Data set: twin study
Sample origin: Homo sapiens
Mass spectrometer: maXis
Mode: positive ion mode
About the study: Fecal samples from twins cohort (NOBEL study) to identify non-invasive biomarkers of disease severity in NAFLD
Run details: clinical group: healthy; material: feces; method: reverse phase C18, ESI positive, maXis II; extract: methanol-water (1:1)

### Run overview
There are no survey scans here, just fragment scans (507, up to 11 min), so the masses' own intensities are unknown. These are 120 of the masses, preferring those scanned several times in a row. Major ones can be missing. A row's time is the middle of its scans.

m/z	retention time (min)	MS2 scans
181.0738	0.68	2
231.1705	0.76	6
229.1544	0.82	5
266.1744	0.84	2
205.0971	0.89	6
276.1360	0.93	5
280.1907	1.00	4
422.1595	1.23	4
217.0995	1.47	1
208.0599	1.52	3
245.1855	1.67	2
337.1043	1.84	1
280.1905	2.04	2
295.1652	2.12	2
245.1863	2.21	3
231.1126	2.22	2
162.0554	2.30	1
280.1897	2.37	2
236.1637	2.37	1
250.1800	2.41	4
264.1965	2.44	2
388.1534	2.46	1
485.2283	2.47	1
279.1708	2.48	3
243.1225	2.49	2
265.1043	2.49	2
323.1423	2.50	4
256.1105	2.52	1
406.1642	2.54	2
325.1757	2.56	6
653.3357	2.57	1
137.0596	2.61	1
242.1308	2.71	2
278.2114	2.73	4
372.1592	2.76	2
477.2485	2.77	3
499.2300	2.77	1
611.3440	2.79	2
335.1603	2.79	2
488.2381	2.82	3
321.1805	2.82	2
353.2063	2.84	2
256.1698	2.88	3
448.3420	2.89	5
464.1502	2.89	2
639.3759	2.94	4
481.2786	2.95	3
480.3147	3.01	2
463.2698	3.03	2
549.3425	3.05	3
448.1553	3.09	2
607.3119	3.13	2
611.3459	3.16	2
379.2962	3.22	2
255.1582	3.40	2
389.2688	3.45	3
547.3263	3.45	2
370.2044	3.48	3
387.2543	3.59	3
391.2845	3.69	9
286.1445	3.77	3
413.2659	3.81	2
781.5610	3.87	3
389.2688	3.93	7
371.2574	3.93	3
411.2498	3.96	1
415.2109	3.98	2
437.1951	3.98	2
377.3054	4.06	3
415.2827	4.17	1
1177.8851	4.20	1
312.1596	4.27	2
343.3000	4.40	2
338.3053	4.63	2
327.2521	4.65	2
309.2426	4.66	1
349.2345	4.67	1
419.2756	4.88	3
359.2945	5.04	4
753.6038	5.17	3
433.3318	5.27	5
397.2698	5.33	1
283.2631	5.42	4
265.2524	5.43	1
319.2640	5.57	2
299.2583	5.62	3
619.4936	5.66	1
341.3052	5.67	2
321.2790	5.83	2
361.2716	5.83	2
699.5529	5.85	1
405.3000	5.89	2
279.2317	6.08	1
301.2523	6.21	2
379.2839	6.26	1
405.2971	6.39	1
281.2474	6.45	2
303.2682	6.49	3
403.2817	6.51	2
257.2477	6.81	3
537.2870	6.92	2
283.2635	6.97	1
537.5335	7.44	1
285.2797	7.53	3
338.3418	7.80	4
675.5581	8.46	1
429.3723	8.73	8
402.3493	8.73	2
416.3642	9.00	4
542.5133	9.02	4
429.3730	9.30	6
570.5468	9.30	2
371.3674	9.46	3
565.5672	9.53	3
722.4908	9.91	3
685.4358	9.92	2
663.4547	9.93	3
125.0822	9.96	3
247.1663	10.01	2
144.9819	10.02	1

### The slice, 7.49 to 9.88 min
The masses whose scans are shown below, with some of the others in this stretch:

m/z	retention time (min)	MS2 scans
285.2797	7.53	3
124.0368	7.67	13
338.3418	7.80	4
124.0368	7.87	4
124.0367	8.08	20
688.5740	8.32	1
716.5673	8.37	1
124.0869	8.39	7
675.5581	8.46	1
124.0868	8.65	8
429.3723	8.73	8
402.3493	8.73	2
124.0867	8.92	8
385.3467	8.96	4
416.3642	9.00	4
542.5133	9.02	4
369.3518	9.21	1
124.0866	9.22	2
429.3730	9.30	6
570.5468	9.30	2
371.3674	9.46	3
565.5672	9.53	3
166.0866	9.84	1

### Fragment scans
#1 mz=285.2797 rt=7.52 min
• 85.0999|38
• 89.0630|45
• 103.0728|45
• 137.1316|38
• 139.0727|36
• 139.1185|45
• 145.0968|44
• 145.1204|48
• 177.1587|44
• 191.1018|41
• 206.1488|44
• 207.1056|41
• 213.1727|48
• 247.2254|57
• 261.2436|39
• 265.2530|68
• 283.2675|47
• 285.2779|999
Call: Ion formula probably C18H37O2+.

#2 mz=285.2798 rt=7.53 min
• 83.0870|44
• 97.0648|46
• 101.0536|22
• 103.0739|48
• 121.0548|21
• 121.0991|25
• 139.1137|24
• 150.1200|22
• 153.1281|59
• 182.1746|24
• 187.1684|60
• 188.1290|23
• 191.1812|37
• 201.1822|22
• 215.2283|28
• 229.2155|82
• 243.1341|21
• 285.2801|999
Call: Losses from the precursor: C4H8 to 229.2155. No formula scored well. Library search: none.

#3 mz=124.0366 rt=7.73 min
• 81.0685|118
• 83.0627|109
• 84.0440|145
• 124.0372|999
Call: Ion formula probably C4H7NNaO2+. A better scan would help confirm this.

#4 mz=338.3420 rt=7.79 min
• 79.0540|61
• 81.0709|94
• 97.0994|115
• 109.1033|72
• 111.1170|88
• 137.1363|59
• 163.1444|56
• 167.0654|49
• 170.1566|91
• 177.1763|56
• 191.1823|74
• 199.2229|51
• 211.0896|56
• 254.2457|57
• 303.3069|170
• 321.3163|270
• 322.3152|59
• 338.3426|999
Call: The ion is C22H44NO+. A better scan would help confirm this.

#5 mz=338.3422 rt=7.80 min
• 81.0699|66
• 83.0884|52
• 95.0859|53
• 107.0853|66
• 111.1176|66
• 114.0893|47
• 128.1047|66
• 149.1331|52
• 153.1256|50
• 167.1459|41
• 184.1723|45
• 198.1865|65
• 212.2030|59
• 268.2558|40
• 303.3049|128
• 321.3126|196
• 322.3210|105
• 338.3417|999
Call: A weak lead: FA 22:1 amide, C22H43NO, [M+H]+.

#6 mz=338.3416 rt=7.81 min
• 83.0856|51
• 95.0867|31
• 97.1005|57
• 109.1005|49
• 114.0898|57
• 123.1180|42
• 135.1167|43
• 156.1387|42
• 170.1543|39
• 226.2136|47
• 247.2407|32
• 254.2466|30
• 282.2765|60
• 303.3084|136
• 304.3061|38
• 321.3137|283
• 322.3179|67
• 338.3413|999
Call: Probably FA 22:1 amide, C22H43NO, as [M+H]+. A better scan would help confirm this.
Fragment ions:
- 338.3413: C22H44NO+ precursor
- 321.3137: C22H41O+
- 282.2765: C18H36NO+
- 254.2466: C16H32NO+
- 170.1543: C10H20NO+
- 156.1387: C9H18NO+
- 135.1167: C10H15+
- 109.1005: C8H13+
- 97.1005: C7H13+
- 83.0856: C6H11+

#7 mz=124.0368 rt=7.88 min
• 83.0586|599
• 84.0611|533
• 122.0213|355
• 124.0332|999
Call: Ion formula probably C4H7NNaO2+. A better scan would help confirm this.

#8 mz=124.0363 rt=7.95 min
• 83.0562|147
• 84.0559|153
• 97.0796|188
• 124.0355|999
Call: Ion formula probably C4H7NNaO2+. A better scan would help confirm this.

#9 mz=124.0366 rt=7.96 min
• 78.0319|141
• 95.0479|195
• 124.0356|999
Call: Ion formula probably C4H7NNaO2+. A better scan would help confirm this.

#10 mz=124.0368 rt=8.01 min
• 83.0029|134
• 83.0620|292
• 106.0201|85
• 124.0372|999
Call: Ion formula probably C4H7NNaO2+. A better scan would help confirm this.

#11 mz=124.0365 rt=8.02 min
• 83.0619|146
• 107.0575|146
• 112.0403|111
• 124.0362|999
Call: Ion formula probably C4H7NNaO2+. A better scan would help confirm this.

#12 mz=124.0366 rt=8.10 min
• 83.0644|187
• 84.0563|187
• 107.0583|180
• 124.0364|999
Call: Ion formula probably C4H7NNaO2+. A better scan would help confirm this.

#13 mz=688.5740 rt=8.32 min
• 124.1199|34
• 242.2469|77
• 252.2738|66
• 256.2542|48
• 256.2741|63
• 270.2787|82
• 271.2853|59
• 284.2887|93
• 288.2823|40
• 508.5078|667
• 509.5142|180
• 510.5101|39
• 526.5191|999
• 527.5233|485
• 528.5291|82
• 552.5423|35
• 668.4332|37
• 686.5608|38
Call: C39H78NO8+; most likely C39H77NO8 as [M+H]+. No structure assigned. Likely class: Sphingolipids.
Fragment ions:
- 526.5191: C33H68NO3+
- 508.5078: C33H66NO2+
- 270.2787: C17H36NO+
- 242.2469: C15H32NO+

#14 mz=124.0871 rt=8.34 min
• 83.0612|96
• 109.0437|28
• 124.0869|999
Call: The ion is C6H10N3+. A better scan would help confirm this.

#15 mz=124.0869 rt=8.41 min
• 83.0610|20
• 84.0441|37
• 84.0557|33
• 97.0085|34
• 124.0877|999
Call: The ion is C6H10N3+.

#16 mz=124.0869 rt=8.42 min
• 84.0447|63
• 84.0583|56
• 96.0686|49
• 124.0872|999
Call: Ion formula probably C6H10N3+.

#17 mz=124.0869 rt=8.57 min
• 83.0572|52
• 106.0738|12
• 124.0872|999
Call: Ion formula probably C6H10N3+. A better scan would help confirm this.

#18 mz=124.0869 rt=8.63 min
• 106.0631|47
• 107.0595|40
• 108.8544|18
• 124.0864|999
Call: C6H10N3+; most likely C6H9N3 as [M+H]+. No structure assigned.

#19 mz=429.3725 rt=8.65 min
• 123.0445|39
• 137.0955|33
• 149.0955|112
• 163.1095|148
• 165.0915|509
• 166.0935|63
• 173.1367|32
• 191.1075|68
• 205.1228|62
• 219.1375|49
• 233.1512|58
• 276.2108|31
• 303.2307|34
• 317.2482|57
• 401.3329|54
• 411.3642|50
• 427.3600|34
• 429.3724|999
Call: The ion is C29H49O2+. A better scan would help confirm this.
Fragment ions:
- 429.3724: C29H49O2+ precursor
- 317.2482: C21H33O2+
- 303.2307: C20H31O2+
- 219.1375: C14H19O2+
- 205.1228: C13H17O2+
- 165.0915: C10H13O2+
- 149.0955: C10H13O+
- 137.0955: C9H13O+
- 123.0445: C7H7O2+

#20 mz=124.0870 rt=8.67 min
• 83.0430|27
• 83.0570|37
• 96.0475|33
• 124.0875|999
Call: Ion formula probably C6H10N3+.

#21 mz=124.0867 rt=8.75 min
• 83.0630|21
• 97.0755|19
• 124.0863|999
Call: The ion is C6H10N3+. A better scan would help confirm this.

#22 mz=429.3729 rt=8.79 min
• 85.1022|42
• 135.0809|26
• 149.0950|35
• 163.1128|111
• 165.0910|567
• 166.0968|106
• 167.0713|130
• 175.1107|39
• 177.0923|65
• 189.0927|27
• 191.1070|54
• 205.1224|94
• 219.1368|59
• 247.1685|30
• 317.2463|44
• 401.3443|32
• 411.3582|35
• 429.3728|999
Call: C29H49O2+; most likely C29H48O2 as [M+H]+. No structure assigned. Likely class: Prenol lipids.
Candidates, with the chance of each:
- CC(=CCCC(C)CCCC1(C)CCc2c(C)c(O)c(C)c(C)c2O1)CCCC(C)C as [M+H]+ 28%
- Tocopherylquinone, CC1=C(C)C(=O)C(CCC(C)(O)CCCC(C)CCCC(C)CCCC(C)C)=C(C)C1=O as [M+H-H2O]+ 6%
- something else 66%
Fragment ions:
- 429.3728: C29H49O2+ precursor
- 411.3582: C29H47O+
- 317.2463: C21H33O2+
- 247.1685: C16H23O2+
- 219.1368: C14H19O2+
- 205.1224: C13H17O2+
- 191.1070: C12H15O2+
- 175.1107: C12H15O+
- 165.0910: C10H13O2+
- 149.0950: C10H13O+
- 135.0809: C9H11O+

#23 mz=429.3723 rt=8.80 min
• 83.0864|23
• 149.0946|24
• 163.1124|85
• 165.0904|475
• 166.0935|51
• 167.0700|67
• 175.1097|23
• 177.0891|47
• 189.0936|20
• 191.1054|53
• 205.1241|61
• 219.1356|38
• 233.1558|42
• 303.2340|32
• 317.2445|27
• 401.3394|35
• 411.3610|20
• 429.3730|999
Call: The ion is C29H49O2+. A better scan would help confirm this.
Fragment ions:
- 429.3730: C29H49O2+ precursor
- 411.3610: C29H47O+
- 401.3394: C27H45O2+
- 317.2445: C21H33O2+
- 191.1054: C12H15O2+
- 165.0904: C10H13O2+
- 149.0946: C10H13O+

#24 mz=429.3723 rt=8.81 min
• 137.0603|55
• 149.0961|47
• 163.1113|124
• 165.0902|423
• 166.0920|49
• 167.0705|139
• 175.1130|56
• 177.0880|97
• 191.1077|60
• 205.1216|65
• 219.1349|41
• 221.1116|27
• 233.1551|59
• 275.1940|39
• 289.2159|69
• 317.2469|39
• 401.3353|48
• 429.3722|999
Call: The ion is C29H49O2+. A better scan would help confirm this.
Fragment ions:
- 429.3722: C29H49O2+ precursor
- 317.2469: C21H33O2+
- 289.2159: C19H29O2+
- 205.1216: C13H17O2+
- 165.0902: C10H13O2+
- 163.1113: C11H15O+
- 149.0961: C10H13O+

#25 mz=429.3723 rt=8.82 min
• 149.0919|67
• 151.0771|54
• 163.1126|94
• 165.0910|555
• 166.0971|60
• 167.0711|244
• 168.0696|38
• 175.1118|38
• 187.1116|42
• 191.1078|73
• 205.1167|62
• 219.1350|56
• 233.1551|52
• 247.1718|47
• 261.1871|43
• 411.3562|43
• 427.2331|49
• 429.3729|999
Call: The ion is C29H49O2+. A better scan would help confirm this.

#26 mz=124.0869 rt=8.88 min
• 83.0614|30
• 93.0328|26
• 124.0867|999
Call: The ion is C6H10N3+. A better scan would help confirm this.

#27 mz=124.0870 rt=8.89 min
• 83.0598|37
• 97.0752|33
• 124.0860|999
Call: The ion is C6H10N3+. A better scan would help confirm this.
Fragment ions:
- 124.0860: C6H10N3+ precursor
- 97.0752: C5H9N2+
- 83.0598: C4H7N2+

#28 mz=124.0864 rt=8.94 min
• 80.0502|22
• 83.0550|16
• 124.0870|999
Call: C6H10N3+; most likely C6H9N3 as [M+H]+. No structure assigned. A better scan would help confirm this.
Candidates for C6H9N3 [M+H]+, with the chance of each:
- 2,5-dimethylpyrimidin-4-amine, Cc1ncc(C)c(N)n1 44%
- 3,3'-Iminobispropanenitrile, N#CCCNCCC#N 4%
- something else 52%
Fragment ions:
- 124.0870: C6H10N3+ precursor
- 80.0502: C5H6N+

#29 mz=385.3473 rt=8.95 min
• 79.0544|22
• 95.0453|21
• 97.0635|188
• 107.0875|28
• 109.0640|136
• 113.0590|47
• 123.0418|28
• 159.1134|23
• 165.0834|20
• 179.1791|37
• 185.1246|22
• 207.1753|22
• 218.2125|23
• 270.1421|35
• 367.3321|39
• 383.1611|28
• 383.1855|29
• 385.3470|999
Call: Ion formula probably C27H45O+.

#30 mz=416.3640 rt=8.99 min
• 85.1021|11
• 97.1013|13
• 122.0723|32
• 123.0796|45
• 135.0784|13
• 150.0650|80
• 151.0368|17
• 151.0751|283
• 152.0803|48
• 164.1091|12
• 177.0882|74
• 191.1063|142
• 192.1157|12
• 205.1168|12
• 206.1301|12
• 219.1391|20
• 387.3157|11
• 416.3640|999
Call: Candidate ion formulas, none certain: C24H51NO2P+, score 0.09. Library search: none.

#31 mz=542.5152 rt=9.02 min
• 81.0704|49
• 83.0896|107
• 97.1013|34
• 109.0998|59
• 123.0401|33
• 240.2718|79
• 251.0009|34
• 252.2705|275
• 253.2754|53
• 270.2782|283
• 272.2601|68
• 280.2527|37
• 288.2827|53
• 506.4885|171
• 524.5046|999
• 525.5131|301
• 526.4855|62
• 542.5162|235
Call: A weak lead: Cer 33:0;O3, C33H67NO4, [M+H]+. A better scan would help confirm this.
Fragment ions:
- 542.5162: C33H68NO4+ precursor
- 524.5046: C33H66NO3+
- 506.4885: C33H64NO2+
- 270.2782: C17H36NO+
- 109.0998: C8H13+
- 81.0704: C6H9+

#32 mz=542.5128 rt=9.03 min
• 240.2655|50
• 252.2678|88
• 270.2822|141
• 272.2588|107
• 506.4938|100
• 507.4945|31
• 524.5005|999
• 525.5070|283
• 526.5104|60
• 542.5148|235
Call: C33H68NO4+; most likely C33H67NO4 as [M+H]+. No structure assigned. Likely class: Sphingolipids.
Fragment ions:
- 542.5148: C33H68NO4+ precursor
- 524.5005: C33H66NO3+
- 506.4938: C33H64NO2+
- 272.2588: C16H34NO2+
- 252.2678: C17H34N+

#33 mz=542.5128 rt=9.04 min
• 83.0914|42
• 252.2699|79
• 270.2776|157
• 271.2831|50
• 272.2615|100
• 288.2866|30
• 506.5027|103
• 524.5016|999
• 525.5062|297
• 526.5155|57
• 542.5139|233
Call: C33H68NO4+; most likely C33H67NO4 as [M+H]+. No structure assigned. A better scan would help confirm this.
Fragment ions:
- 542.5139: C33H68NO4+ precursor
- 524.5016: C33H66NO3+
- 270.2776: C17H36NO+

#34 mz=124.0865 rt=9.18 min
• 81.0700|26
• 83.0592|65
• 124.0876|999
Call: The ion is C6H10N3+. A better scan would help confirm this.
Fragment ions:
- 124.0876: C6H10N3+ precursor
- 83.0592: C4H7N2+

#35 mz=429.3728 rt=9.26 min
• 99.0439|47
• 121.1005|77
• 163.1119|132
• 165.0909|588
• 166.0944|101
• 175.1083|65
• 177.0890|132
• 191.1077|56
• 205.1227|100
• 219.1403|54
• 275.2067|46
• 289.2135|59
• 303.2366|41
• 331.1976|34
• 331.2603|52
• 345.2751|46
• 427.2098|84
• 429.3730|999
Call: The ion is C29H49O2+. A better scan would help confirm this.
Fragment ions:
- 429.3730: C29H49O2+ precursor
- 331.2603: C22H35O2+
- 289.2135: C19H29O2+
- 205.1227: C13H17O2+
- 165.0909: C10H13O2+
- 163.1119: C11H15O+
- 121.1005: C9H13+
- 99.0439: C5H7O2+

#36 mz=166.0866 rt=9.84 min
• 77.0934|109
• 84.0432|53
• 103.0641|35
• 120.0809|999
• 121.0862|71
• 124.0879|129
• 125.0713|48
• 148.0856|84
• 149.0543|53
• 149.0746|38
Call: C9H12NO2+; most likely C9H11NO2 as [M+H]+. No structure assigned.
Candidates for C9H11NO2 [M+H]+, with the chance of each:
- Phenylalanine, NC(Cc1ccccc1)C(=O)O 30%
- something else 70%
Fragment ions:
- 120.0809: C8H10N+
- 84.0432: C4H6NO+

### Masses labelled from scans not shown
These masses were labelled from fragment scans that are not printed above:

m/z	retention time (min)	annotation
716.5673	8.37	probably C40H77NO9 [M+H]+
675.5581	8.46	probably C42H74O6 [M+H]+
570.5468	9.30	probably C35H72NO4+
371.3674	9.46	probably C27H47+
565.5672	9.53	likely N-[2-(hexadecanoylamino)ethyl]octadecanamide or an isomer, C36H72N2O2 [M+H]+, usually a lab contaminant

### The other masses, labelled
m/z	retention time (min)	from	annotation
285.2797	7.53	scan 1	tentatively C18H37O2+
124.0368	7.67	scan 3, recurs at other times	tentatively C4H7NNaO2+ (perhaps background, or a peak's tail)
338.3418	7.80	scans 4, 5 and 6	likely FA 22:1 amide, C22H43NO [M+H]+, usually a lab contaminant
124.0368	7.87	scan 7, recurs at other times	tentatively C4H7NNaO2+ (perhaps background, or a peak's tail)
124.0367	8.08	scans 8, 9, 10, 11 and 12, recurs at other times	tentatively C4H7NNaO2+ (perhaps background, or a peak's tail)
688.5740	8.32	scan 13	probably C39H77NO8 [M+H]+
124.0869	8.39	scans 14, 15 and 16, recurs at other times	probably C6H10N3+ (perhaps background, or a peak's tail)
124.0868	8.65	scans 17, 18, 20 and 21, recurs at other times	probably C6H9N3 [M+H]+ (perhaps background, or a peak's tail)
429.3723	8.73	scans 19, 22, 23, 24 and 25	probably C29H48O2 [M+H]+
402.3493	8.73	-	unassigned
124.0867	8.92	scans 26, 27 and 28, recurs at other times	probably C6H9N3 [M+H]+ (perhaps background, or a peak's tail)
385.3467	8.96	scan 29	tentatively C27H45O+
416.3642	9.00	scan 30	unassigned
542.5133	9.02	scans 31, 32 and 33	tentatively Cer 33:0;O3, C33H67NO4 [M+H]+
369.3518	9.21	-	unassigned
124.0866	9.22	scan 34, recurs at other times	probably C6H10N3+ (perhaps background, or a peak's tail)
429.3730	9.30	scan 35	probably C29H49O2+
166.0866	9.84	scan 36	probably C9H11NO2 [M+H]+